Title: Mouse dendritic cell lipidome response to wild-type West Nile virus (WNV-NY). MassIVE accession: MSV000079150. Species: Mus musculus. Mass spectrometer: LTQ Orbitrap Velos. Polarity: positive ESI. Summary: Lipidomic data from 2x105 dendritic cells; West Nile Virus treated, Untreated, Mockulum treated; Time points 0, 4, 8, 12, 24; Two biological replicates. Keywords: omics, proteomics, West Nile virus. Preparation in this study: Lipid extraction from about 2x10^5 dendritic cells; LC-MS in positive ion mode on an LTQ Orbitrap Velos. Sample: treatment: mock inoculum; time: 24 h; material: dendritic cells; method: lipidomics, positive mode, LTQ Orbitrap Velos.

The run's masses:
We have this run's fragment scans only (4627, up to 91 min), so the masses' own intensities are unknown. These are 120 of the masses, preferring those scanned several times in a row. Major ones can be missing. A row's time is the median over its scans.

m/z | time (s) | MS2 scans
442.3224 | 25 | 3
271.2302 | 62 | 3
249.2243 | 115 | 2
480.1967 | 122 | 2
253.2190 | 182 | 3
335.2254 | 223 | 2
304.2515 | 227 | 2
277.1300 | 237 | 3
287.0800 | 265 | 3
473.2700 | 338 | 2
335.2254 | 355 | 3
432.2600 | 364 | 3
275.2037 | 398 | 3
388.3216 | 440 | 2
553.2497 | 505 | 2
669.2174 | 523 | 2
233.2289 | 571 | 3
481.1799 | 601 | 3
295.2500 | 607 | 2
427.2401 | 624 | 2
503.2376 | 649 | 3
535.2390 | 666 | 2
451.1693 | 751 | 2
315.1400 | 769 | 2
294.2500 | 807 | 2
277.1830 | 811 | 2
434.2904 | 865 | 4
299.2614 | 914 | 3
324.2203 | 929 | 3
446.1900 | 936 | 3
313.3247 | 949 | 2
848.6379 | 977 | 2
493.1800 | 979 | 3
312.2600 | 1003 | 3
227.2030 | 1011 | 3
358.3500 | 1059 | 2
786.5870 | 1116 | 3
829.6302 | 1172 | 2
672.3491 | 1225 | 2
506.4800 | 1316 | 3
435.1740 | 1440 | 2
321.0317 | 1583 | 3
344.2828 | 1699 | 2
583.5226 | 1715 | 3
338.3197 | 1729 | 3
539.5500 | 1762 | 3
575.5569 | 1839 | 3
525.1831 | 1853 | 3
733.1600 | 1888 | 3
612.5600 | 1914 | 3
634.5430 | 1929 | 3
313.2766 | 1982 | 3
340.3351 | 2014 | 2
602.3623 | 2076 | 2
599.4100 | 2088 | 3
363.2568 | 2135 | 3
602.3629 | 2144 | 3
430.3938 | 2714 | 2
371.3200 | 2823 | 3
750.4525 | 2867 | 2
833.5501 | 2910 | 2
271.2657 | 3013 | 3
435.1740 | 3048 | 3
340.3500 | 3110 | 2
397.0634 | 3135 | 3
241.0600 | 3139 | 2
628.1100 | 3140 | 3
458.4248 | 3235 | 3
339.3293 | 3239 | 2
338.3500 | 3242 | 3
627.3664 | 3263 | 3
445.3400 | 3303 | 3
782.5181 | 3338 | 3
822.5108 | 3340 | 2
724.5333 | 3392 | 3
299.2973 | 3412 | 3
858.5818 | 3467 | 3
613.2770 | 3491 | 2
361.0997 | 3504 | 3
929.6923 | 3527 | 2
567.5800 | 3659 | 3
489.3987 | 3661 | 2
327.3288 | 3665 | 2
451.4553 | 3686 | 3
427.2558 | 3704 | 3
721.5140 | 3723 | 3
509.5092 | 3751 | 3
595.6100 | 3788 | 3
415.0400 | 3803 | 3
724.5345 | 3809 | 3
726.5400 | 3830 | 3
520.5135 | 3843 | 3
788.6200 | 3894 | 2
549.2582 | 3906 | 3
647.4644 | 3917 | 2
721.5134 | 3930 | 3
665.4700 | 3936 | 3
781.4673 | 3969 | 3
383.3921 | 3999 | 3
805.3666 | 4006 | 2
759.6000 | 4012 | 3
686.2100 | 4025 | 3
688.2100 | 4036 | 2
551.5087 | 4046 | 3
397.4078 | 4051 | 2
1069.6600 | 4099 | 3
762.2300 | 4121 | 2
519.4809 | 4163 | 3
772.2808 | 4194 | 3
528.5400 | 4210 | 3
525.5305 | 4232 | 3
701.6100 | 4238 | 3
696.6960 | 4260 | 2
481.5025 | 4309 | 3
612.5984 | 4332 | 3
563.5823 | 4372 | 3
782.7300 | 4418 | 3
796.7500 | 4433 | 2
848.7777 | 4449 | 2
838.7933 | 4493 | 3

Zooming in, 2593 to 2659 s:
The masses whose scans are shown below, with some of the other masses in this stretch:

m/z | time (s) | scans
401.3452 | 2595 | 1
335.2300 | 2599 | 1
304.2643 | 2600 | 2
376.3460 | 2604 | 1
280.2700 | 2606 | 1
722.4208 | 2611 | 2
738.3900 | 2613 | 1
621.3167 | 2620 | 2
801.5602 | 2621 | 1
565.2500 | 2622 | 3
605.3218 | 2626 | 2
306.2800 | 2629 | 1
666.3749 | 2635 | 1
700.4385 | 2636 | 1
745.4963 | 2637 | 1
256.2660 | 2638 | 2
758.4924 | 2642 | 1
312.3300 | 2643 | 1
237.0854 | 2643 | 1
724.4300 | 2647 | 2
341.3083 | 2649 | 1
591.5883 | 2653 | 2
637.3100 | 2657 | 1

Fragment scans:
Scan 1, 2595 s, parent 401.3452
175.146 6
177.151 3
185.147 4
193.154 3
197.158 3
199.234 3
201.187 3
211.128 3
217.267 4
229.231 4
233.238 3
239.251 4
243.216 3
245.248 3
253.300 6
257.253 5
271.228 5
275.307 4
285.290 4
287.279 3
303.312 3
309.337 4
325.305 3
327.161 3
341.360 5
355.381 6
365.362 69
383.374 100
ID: Composition C27H45O2+; not identified further. This scan alone may not settle the call. Much of the strong signal is not assigned to this ion.

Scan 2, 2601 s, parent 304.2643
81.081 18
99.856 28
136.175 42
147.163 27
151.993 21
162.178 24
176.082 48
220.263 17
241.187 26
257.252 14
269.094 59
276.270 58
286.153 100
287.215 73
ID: Composition C18H35NNaO+; not identified further. This ion alone may not settle the call.

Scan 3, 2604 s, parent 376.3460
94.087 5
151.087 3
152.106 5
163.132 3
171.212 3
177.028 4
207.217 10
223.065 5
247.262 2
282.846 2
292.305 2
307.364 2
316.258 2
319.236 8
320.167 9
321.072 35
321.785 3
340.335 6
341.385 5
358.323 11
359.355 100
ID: Best ion formula, uncertain: C21H46NO4+. Much of the strong signal is not assigned to this ion.

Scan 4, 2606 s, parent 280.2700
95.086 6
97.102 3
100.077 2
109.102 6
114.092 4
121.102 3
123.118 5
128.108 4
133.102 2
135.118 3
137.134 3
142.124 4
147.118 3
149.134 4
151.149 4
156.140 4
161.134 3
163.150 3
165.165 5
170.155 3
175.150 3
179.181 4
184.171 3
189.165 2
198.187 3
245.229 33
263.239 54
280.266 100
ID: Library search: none. Formula: undetermined.

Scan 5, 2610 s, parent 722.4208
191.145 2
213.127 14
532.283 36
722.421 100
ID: Ion C42H57N3NaO6+, likely [M+Na]+ of C42H57N3O6; structure open. Class: Benzene and substituted derivatives.
Assigned peaks: 191.145 C13H19O+ | 213.127 C13H18NaO+ | 532.283 C29H39N3NaO5+ | 722.421 precursor

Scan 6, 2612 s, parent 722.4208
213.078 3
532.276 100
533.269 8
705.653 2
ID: Best ion formula, uncertain: C42H57N3NaO6+. This scan alone may not settle the call.

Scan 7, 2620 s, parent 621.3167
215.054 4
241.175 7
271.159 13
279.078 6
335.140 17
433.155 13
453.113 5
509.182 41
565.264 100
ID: Composition C33H51O7P2+; not identified further. This scan alone may not settle the call.

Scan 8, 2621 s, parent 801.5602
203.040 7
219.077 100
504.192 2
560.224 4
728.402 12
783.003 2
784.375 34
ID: Best ion formula, uncertain: C48H73N4O6+. This ion alone may not settle the call.

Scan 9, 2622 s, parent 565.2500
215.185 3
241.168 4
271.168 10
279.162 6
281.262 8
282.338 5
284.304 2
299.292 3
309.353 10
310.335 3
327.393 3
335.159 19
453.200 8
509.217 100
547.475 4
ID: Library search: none. Formula: undetermined.

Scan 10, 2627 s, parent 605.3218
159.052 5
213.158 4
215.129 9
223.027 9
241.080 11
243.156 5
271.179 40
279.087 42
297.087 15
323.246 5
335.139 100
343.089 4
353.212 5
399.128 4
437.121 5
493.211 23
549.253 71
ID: Composition C33H51O6P2+; not identified further. This scan alone may not settle the call.

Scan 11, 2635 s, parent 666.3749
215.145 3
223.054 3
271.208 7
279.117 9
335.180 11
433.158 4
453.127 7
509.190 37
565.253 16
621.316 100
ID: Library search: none. Candidate ion formulas, none certain: C35H58NO7P2+ 0.54. The first would be C35H57NO7P2 as [M+H]+. Under C35H58NO7P2+: assigned ions: 621.316 C33H51O7P2+, 565.253 C29H43O7P2+, 509.190 C25H35O7P2+, 453.127 C21H27O7P2+, 433.158 C19H31O7P2+, 335.180 C19H28O3P+, 279.117 C15H20O3P+, 271.208 C19H27O+. Losses from the precursor: C2H7N to 621.316.

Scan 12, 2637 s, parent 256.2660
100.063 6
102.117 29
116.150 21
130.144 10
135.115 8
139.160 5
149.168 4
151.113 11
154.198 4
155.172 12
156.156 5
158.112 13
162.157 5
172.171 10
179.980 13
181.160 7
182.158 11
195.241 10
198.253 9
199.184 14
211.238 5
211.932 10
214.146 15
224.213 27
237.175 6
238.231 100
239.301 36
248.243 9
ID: Best ion formula, uncertain: C16H34NO+.

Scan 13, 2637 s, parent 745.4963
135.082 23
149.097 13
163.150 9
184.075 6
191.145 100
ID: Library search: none. Candidate ion formulas, none certain: C43H69O10+ 0.69. The first would be C43H68O10 as [M+H]+. Under C43H69O10+: fragments: 191.145 C13H19O+, 163.150 C12H19+, 149.097 C10H13O+, 135.082 C9H11O+.

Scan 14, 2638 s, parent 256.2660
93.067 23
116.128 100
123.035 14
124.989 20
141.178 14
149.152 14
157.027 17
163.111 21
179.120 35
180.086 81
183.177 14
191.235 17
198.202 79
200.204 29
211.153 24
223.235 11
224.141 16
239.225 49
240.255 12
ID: Best ion formula, uncertain: C16H34NO+. This scan alone may not settle the call. Much of the strong signal is not assigned to this ion.

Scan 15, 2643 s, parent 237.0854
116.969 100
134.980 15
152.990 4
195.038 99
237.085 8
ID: Reads as calcium adduct ion (CaC8H21O3S+).

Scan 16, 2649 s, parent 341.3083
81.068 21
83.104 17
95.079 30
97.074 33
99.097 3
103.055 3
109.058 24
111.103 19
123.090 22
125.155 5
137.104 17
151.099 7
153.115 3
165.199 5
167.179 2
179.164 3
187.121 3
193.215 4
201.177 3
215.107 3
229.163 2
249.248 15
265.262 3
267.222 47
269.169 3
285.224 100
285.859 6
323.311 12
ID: Best ion formula, uncertain: C21H41O3+. This scan alone may not settle the call. Much of the strong signal is not assigned to this ion.

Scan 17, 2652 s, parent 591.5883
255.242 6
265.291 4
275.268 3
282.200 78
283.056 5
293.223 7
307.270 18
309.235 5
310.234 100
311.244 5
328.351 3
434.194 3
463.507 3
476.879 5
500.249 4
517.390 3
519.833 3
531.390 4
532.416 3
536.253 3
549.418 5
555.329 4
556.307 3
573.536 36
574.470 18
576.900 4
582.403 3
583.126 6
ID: Best ion formula, uncertain: C38H75N2O2+. This scan alone may not settle the call. Much of the strong signal is not assigned to this ion.

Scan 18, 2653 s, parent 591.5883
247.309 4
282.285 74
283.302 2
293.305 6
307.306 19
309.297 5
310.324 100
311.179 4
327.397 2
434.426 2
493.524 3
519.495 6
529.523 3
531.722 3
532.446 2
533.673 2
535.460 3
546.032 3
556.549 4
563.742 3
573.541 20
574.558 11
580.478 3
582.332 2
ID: Best ion formula, uncertain: C38H75N2O2+.

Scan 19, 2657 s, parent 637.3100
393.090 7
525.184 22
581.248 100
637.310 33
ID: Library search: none. Candidate ion formulas, none certain: C33H49O10S+ 0.67. The first would be C33H48O10S as [M+H]+. Under C33H49O10S+: assigned ions: 581.248 C29H41O10S+, 525.184 C25H33O10S+, 393.090 C15H21O10S+. Losses from the precursor: C4H8 to 581.248.

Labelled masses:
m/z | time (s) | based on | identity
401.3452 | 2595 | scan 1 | probably C27H45O2+ (the spectrum may be mixed)
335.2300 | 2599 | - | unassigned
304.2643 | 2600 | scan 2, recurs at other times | probably C18H35NNaO+ (perhaps background, or a peak's tail)
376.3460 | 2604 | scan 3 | tentatively C21H46NO4+ (the spectrum may be mixed)
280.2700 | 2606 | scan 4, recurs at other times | unassigned (perhaps background, or a peak's tail)
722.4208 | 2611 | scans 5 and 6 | probably C42H57N3O6 [M+Na]+
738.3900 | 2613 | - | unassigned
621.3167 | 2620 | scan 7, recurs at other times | probably C33H51O7P2+ (perhaps background, or a peak's tail)
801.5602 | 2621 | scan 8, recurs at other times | tentatively C48H73N4O6+ (perhaps background, or a peak's tail)
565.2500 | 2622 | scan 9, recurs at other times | unassigned (perhaps background, or a peak's tail)
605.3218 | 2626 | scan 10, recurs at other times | probably C33H51O6P2+ (perhaps background, or a peak's tail)
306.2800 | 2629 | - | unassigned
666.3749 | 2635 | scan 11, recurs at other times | unassigned (perhaps background, or a peak's tail)
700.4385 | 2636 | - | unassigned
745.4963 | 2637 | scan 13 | unassigned
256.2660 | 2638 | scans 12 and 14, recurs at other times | tentatively C16H34NO+ (perhaps background, or a peak's tail)
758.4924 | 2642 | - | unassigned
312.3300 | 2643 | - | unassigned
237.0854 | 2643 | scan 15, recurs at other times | probably a calcium adduct ion (perhaps background, or a peak's tail)
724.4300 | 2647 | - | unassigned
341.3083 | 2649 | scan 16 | tentatively C21H41O3+ (the spectrum may be mixed)
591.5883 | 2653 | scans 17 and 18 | tentatively C38H75N2O2+ (the spectrum may be mixed)
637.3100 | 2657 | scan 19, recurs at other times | unassigned (perhaps background, or a peak's tail)